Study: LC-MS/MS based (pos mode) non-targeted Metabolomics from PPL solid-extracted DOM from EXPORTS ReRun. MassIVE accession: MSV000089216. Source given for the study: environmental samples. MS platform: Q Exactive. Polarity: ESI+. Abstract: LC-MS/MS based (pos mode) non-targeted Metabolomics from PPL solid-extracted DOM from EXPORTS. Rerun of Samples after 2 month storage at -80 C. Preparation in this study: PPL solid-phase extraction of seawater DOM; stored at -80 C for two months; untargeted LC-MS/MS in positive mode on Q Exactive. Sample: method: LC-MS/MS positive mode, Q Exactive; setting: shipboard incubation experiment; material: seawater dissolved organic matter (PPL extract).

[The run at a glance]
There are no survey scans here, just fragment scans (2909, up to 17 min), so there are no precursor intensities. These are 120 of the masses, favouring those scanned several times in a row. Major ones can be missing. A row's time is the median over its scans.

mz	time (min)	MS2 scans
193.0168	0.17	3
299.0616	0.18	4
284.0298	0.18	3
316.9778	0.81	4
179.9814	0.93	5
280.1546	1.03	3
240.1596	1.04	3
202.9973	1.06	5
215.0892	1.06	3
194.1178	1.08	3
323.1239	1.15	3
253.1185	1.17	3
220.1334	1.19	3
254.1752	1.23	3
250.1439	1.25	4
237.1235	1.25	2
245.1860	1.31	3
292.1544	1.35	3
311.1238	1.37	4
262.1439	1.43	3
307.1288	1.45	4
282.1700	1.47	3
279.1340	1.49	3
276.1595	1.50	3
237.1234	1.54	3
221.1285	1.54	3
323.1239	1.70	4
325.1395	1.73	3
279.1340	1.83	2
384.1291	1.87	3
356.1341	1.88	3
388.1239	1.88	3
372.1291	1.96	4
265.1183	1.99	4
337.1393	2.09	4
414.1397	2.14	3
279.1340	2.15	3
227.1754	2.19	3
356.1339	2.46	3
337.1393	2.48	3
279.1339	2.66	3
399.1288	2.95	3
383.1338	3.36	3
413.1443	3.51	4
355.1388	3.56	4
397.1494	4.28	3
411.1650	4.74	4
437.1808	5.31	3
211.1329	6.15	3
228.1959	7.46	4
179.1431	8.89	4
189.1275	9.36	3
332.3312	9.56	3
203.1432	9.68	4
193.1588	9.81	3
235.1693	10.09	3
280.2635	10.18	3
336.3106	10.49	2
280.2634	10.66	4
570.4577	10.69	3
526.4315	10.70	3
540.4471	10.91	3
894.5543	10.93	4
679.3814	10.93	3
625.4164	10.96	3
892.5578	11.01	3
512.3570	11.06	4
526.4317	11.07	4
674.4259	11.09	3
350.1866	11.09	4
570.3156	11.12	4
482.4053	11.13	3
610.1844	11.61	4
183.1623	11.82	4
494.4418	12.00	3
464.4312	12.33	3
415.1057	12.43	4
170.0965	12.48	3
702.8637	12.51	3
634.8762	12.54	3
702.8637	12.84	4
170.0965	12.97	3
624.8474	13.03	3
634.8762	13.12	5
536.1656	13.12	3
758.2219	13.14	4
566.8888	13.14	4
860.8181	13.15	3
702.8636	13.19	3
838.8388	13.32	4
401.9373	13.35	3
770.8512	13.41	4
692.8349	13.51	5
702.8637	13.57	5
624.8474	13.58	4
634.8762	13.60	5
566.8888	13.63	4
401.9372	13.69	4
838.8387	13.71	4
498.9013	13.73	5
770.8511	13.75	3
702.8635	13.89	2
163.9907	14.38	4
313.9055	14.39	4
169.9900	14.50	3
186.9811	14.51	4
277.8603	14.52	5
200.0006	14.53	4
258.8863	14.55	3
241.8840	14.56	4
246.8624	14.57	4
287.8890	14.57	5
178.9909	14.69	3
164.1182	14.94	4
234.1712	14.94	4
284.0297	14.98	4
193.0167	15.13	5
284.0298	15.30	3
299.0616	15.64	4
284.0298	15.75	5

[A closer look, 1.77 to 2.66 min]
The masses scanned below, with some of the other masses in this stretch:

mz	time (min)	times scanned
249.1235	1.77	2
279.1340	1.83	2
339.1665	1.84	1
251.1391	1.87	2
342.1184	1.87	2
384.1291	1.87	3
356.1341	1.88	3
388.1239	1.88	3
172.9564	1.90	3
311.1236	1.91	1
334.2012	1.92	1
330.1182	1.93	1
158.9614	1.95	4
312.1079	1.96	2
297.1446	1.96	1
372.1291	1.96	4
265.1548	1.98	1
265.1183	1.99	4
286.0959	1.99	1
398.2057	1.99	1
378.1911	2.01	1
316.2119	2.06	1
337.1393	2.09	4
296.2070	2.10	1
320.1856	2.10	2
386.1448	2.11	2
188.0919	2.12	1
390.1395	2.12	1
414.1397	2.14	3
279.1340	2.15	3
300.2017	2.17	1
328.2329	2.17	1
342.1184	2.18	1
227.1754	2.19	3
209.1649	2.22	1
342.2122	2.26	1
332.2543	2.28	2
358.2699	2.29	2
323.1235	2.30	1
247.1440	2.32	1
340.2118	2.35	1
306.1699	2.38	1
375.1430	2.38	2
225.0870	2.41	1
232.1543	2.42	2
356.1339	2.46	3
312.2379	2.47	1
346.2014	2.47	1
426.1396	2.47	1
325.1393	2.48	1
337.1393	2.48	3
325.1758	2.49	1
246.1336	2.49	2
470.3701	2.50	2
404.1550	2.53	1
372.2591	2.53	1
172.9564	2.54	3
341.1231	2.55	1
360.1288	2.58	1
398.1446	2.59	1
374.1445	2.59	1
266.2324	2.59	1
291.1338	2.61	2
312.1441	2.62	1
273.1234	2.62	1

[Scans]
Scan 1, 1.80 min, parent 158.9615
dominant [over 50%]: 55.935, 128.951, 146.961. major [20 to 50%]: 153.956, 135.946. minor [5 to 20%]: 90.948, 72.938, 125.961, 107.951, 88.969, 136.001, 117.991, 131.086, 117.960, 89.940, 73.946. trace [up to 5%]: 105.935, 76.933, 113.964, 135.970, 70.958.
Reads as salt cluster ion.

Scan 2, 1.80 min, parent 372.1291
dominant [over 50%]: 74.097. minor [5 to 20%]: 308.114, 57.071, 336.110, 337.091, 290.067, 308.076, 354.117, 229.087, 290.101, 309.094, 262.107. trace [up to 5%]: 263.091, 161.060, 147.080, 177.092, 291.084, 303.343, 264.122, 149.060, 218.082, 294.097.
Ion C16H22NO9+, likely [M+H]+ of C16H21NO9; structure open. A better scan would help confirm this.
Assigned peaks: m/z 308.114 C15H18NO6+ (loss of CH2O2 + H2O); m/z 290.067 C14H12NO6+; m/z 263.091 C14H15O5+; m/z 229.087 C14H13O3+; m/z 218.082 C12H12NO3+; m/z 177.092 C11H13O2+; m/z 161.060 C10H9O2+; m/z 149.060 C9H9O2+; m/z 147.080 C10H11O+; m/z 74.097 C4H12N+; m/z 57.071 C4H9+

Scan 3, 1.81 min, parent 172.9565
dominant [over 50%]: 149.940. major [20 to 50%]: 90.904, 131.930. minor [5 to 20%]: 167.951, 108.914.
Reads as inorganic or metal-containing ion.

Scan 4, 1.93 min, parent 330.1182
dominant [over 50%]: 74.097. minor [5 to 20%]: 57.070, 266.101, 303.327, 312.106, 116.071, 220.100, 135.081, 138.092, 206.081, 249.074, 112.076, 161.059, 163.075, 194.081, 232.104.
Ion formula C14H20NO8+; adduct and structure open. This ion alone may not settle the call.
Assigned peaks: m/z 206.081 C11H12NO3+; m/z 194.081 C10H12NO3+; m/z 163.075 C10H11O2+; m/z 138.092 C8H12NO+; m/z 135.081 C9H11O+; m/z 116.071 C5H10NO2+; m/z 112.076 C6H10NO+; m/z 74.097 C4H12N+; m/z 57.070 C4H9+

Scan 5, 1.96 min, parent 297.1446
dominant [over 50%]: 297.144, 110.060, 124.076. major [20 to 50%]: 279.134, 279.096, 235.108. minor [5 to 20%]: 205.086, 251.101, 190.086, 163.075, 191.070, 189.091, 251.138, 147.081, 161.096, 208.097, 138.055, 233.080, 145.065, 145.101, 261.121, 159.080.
Ion formula C14H21N2O5+; adduct and structure open.
Assigned peaks: m/z 297.144 C14H21N2O5+ precursor; m/z 279.134 C14H19N2O4+ (loss of H2O); m/z 235.108 C12H15N2O3+ (loss of C2H6O2); m/z 208.097 C11H14NO3+ (loss of C3H7NO2); m/z 205.086 C12H13O3+ (loss of C2H8N2O2); m/z 191.070 C11H11O3+; m/z 189.091 C12H13O2+; m/z 163.075 C10H11O2+; m/z 161.096 C11H13O+; m/z 159.080 C11H11O+; m/z 147.081 C10H11O+; m/z 145.101 C11H13+; m/z 145.065 C10H9O+; m/z 138.055 C7H8NO2+; m/z 124.076 C7H10NO+; m/z 110.060 C6H8NO+

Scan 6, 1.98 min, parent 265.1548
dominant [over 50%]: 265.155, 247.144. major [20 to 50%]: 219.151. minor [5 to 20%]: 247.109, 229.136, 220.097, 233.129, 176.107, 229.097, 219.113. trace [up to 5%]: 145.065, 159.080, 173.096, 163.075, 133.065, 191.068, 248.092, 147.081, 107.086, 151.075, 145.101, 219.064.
Ion formula C14H21N2O3+; adduct and structure open.
Assigned peaks: m/z 265.155 C14H21N2O3+ precursor; m/z 247.144 C14H19N2O2+ (loss of H2O); m/z 233.129 C13H17N2O2+ (loss of CH4O); m/z 220.097 C12H14NO3+ (loss of C2H7N); m/z 219.151 C13H19N2O+ (loss of CH2O2); m/z 219.113 C12H15N2O2+ (loss of C2H6O); m/z 176.107 C11H14NO+ (loss of C3H7NO2); m/z 173.096 C12H13O+ (loss of C2H8N2O2); m/z 159.080 C11H11O+; m/z 151.075 C9H11O2+; m/z 147.081 C10H11O+; m/z 145.101 C11H13+; m/z 145.065 C10H9O+; m/z 133.065 C9H9O+; m/z 107.086 C8H11+

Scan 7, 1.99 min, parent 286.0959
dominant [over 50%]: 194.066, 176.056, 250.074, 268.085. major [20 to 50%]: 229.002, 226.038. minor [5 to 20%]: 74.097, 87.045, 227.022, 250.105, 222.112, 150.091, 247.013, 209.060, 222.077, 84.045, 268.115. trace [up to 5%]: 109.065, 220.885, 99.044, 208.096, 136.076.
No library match. Formula candidates: C9H20NO7S+, score 0.67. If right, neutral C9H19NO7S, [M+H]+. Assuming C9H20NO7S+: fragments: 268.085 C9H18NO6S+, 250.074 C9H16NO5S+, 227.022 C6H11O7S+, 226.038 C6H12NO6S+, 194.066 C6H12NO6+, 176.056 C6H10NO5+, 150.091 C9H12NO+, 136.076 C8H10NO+, 109.065 C7H9O+, 99.044 C5H7O2+, 87.045 C4H7O2+, 84.045 C4H6NO+, 74.097 C4H12N+. Neutral losses: H2O to 268.085, 2 H2O to 250.074.

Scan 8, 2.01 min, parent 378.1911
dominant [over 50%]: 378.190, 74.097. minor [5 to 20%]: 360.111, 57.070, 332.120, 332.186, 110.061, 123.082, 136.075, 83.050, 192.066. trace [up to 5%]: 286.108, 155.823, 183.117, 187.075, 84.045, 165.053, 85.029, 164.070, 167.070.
Ion formula probably C20H28NO6+.
Assigned peaks: m/z 378.190 C20H28NO6+ precursor; m/z 332.186 C19H26NO4+ (loss of CH2O2); m/z 192.066 C10H10NO3+; m/z 187.075 C12H11O2+; m/z 183.117 C14H15+; m/z 167.070 C9H11O3+; m/z 164.070 C9H10NO2+; m/z 110.061 C6H8NO+; m/z 85.029 C4H5O2+; m/z 84.045 C4H6NO+; m/z 83.050 C5H7O+; m/z 74.097 C4H12N+; m/z 57.070 C4H9+

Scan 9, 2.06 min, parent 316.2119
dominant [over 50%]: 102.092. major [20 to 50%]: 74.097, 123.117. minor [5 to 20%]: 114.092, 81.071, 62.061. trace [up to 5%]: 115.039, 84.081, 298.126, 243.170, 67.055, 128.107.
Ion C16H30NO5+, likely [M+H]+ of C16H29NO5; structure open.
Assigned peaks: m/z 123.117 C9H15+; m/z 115.039 C5H7O3+; m/z 114.092 C6H12NO+; m/z 102.092 C5H12NO+; m/z 84.081 C5H10N+; m/z 81.071 C6H9+; m/z 74.097 C4H12N+; m/z 62.061 C2H8NO+
Candidates for C16H29NO5 [M+H]+, with the chance of each: 0.10 COC(=O)CCC(=O)OCCN1C(C)(C)CC(O)CC1(C)C; 0.04 CC1(C)CC(OC(=O)CCCC(=O)O)CC(C)(C)N1CCO (in silico); 0.04 COC(=O)CCC(=O)OC1CC(C)(C)N(CCO)C(C)(C)C1 (in silico); 0.82 not listed

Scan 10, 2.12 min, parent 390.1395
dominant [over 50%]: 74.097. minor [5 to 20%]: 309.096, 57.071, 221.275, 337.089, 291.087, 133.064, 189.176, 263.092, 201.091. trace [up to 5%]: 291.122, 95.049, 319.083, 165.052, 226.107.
Ion formula C16H24NO10+; adduct and structure open. This ion alone may not settle the call.
Assigned peaks: m/z 319.083 C16H15O7+; m/z 291.087 C15H15O6+; m/z 263.092 C14H15O5+; m/z 201.091 C13H13O2+; m/z 95.049 C6H7O+; m/z 74.097 C4H12N+; m/z 57.071 C4H9+

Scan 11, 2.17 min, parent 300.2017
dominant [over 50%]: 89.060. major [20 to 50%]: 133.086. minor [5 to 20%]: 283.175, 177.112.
C12H26O7, seen as [M+NH4]+; assigned to Hexaethylene glycol, OCCOCCOCCOCCOCCOCCO.
Assigned peaks: m/z 283.175 C12H27O7+ (loss of NH3); m/z 133.086 C6H13O3+ from *CCOCCOCCO; m/z 89.060 C4H9O2+ from *CCOCCO
Candidates for C12H26O7 [M+NH4]+, with the chance of each: 0.94 Hexaethylene glycol, OCCOCCOCCOCCOCCOCCO; 0.06 not listed

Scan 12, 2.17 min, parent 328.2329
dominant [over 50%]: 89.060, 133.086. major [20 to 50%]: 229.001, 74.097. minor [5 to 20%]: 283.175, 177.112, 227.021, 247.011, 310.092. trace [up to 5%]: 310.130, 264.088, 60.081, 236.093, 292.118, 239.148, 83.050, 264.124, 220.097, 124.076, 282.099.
Ion formula C14H34NO7+; adduct and structure open.
Assigned peaks: m/z 283.175 C12H27O7+ (loss of C2H7N); m/z 177.112 C8H17O4+; m/z 133.086 C6H13O3+; m/z 89.060 C4H9O2+

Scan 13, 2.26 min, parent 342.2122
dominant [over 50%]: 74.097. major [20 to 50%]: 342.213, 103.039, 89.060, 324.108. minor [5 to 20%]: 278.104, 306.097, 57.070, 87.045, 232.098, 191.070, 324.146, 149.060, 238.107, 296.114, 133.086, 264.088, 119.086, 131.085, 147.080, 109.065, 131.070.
Ion formula probably C14H32NO8+.
Assigned peaks: m/z 342.213 C14H32NO8+ precursor; m/z 149.060 C9H9O2+; m/z 147.080 C10H11O+; m/z 133.086 C6H13O3+; m/z 131.085 C10H11+; m/z 131.070 C6H11O3+; m/z 119.086 C9H11+; m/z 109.065 C7H9O+; m/z 103.039 C4H7O3+; m/z 89.060 C4H9O2+; m/z 87.045 C4H7O2+; m/z 57.070 C4H9+

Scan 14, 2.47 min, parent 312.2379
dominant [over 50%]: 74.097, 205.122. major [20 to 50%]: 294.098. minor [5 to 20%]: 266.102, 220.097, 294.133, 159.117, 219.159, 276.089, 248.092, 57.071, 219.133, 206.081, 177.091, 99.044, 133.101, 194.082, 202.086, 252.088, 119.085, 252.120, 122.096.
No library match. No confident formula. Low-mass fragments fit 99.044 C5H7O2+, 74.097 C4H12N+.

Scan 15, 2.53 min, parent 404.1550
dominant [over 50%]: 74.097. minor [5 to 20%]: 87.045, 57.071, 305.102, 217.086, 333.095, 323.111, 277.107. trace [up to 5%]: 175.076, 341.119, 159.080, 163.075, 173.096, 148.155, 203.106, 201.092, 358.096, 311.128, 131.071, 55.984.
Ion formula probably C17H26NO10+. This ion alone may not settle the call.
Assigned peaks: m/z 305.102 C16H17O6+; m/z 277.107 C15H17O5+; m/z 217.086 C13H13O3+; m/z 175.076 C11H11O2+; m/z 173.096 C12H13O+; m/z 159.080 C11H11O+; m/z 87.045 C4H7O2+; m/z 74.097 C4H12N+; m/z 57.071 C4H9+

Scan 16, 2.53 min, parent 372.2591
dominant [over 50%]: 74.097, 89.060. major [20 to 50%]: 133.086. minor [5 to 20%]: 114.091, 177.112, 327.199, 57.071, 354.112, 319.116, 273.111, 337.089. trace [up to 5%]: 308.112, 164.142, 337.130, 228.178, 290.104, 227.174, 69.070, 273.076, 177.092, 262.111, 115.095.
Ion formula probably C16H38NO8+.
Assigned peaks: m/z 177.112 C8H17O4+; m/z 133.086 C6H13O3+; m/z 89.060 C4H9O2+; m/z 57.071 C4H9+

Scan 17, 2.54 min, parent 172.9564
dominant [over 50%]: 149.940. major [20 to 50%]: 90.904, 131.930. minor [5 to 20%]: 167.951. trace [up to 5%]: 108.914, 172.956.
Reads as inorganic or metal-containing ion.

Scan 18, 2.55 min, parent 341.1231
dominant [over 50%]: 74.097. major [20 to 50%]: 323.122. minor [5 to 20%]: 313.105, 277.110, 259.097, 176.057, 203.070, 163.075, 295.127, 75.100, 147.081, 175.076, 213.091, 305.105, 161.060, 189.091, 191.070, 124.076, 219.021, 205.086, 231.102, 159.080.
Ion formula probably C16H21O8+. A better scan would help confirm this.

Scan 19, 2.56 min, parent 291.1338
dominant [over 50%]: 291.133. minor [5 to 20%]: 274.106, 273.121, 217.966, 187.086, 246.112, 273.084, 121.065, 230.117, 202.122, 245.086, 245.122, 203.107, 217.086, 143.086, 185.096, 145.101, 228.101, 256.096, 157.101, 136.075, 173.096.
Ion formula probably C15H19N2O4+.
Assigned peaks: m/z 291.133 C15H19N2O4+ precursor; m/z 246.112 C14H16NO3+ (loss of CH3NO); m/z 217.086 C13H13O3+ (loss of C2H6N2O); m/z 203.107 C13H15O2+ (loss of C2H4N2O2); m/z 202.122 C13H16NO+ (loss of C2H3NO3); m/z 187.086 C11H11N2O+; m/z 185.096 C13H13O+; m/z 173.096 C12H13O+; m/z 157.101 C12H13+; m/z 145.101 C11H13+; m/z 143.086 C11H11+; m/z 136.075 C8H10NO+; m/z 121.065 C8H9O+

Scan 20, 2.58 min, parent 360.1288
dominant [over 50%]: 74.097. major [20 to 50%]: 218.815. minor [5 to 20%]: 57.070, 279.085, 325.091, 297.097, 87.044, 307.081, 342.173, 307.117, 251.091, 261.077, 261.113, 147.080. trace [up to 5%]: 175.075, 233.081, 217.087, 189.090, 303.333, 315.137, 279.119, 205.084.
Ion formula probably C15H22NO9+.
Assigned peaks: m/z 297.097 C14H17O7+ (loss of CH5NO2); m/z 261.077 C14H13O5+; m/z 233.081 C13H13O4+; m/z 217.087 C13H13O3+; m/z 147.080 C10H11O+; m/z 87.044 C4H7O2+; m/z 57.070 C4H9+

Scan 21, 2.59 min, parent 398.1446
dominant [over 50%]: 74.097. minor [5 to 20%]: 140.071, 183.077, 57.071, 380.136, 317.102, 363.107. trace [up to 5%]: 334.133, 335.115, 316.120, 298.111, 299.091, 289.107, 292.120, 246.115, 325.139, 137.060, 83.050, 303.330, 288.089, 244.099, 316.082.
Ion formula probably C18H24NO9+. A better scan would help confirm this.
Assigned peaks: m/z 380.136 C18H22NO8+ (loss of H2O); m/z 317.102 C17H17O6+; m/z 140.071 C7H10NO2+; m/z 74.097 C4H12N+; m/z 57.071 C4H9+

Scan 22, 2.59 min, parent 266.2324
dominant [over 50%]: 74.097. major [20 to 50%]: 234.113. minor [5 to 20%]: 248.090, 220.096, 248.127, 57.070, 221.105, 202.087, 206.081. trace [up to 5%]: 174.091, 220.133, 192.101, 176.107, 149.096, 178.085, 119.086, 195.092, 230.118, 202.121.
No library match. No confident formula. Low-mass fragments fit 74.097 C4H12N+, 57.070 C4H9+.

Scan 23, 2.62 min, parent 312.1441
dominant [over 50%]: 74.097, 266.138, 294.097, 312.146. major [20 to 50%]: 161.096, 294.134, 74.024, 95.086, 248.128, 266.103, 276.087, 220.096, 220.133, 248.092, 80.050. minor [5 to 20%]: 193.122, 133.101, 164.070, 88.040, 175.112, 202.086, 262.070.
Ion C15H22NO6+, likely [M+H]+ of C15H21NO6; structure open.
Assigned peaks: m/z 312.146 C15H22NO6+ precursor; m/z 294.134 C15H20NO5+ (loss of H2O); m/z 266.103 C13H16NO5+ (loss of C2H6O); m/z 248.092 C13H14NO4+; m/z 220.133 C13H18NO2+ (loss of C2H4O4); m/z 202.086 C12H12NO2+; m/z 193.122 C12H17O2+; m/z 175.112 C12H15O+; m/z 164.070 C9H10NO2+; m/z 161.096 C11H13O+; m/z 133.101 C10H13+; m/z 95.086 C7H11+; m/z 88.040 C3H6NO2+; m/z 80.050 C5H6N+; m/z 74.097 C4H12N+; m/z 74.024 C2H4NO2+
Candidates for C15H21NO6 [M+H]+, with the chance of each: 0.36 Domoic acid, CC(=CC=CC(C)C(=O)O)C1CNC(C(=O)O)C1CC(=O)O; 0.64 not listed

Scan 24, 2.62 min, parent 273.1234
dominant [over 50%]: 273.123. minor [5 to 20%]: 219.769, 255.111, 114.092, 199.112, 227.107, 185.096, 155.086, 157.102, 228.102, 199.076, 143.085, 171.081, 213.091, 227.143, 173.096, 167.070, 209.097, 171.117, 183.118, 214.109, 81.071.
Ion formula probably C15H17N2O3+.
Assigned peaks: m/z 273.123 C15H17N2O3+ precursor; m/z 228.102 C14H14NO2+ (loss of CH3NO); m/z 213.091 C14H13O2+ (loss of CH4N2O); m/z 199.112 C14H15O+ (loss of CH2N2O2); m/z 199.076 C13H11O2+ (loss of C2H6N2O); m/z 185.096 C13H13O+ (loss of C2H4N2O2); m/z 183.118 C14H15+ (loss of CH2N2O3); m/z 173.096 C12H13O+; m/z 171.117 C13H15+; m/z 171.081 C12H11O+; m/z 157.102 C12H13+; m/z 155.086 C12H11+; m/z 143.085 C11H11+; m/z 114.092 C6H12NO+; m/z 81.071 C6H9+

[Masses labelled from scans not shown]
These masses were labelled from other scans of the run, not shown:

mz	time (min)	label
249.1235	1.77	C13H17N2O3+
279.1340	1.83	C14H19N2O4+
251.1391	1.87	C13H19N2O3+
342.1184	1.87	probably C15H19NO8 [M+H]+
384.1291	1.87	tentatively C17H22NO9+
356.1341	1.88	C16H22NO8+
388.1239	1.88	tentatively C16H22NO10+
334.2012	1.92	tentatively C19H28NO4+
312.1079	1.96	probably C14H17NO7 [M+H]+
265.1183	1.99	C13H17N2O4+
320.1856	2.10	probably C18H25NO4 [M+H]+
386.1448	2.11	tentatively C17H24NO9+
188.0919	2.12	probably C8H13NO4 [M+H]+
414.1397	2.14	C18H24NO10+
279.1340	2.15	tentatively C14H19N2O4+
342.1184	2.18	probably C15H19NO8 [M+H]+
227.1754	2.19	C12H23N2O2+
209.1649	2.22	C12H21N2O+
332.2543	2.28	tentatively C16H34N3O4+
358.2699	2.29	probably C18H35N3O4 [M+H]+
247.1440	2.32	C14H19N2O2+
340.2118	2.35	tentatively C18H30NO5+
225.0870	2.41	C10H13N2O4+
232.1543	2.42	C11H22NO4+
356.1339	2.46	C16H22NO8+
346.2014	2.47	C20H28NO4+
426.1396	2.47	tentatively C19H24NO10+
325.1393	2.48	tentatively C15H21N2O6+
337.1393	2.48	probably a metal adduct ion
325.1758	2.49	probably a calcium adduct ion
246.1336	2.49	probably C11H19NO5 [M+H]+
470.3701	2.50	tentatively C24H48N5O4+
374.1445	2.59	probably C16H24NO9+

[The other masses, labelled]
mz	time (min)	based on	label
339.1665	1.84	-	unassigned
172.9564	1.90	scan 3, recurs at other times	probably an inorganic or metal-containing ion (perhaps background, or a peak's tail)
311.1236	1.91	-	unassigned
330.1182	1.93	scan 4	probably C14H20NO8+
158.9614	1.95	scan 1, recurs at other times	probably a salt cluster ion (perhaps background, or a peak's tail)
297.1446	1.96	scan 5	C14H21N2O5+
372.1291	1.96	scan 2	probably C16H21NO9 [M+H]+
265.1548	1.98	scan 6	C14H21N2O3+
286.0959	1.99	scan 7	unassigned
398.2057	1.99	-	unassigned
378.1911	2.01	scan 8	tentatively C20H28NO6+
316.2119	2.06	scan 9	probably C16H29NO5 [M+H]+
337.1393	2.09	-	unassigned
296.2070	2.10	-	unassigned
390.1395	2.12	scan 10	probably C16H24NO10+
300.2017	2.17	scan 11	Hexaethylene glycol, C12H26O7 [M+NH4]+, usually a lab contaminant
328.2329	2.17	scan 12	C14H34NO7+, in a PEG-type series, so probably a contaminant
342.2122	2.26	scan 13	tentatively C14H32NO8+
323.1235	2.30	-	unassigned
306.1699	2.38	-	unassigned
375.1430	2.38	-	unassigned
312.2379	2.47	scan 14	unassigned
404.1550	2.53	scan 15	tentatively C17H26NO10+
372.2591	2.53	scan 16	tentatively C16H38NO8+, in a PEG-type series, so probably a contaminant
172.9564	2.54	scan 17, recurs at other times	probably an inorganic or metal-containing ion (perhaps background, or a peak's tail)
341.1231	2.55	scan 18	tentatively C16H21O8+
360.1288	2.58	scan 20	tentatively C15H22NO9+
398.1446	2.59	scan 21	tentatively C18H24NO9+
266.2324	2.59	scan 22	unassigned
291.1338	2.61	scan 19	tentatively C15H19N2O4+
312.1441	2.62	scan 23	probably C15H21NO6 [M+H]+
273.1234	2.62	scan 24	tentatively C15H17N2O3+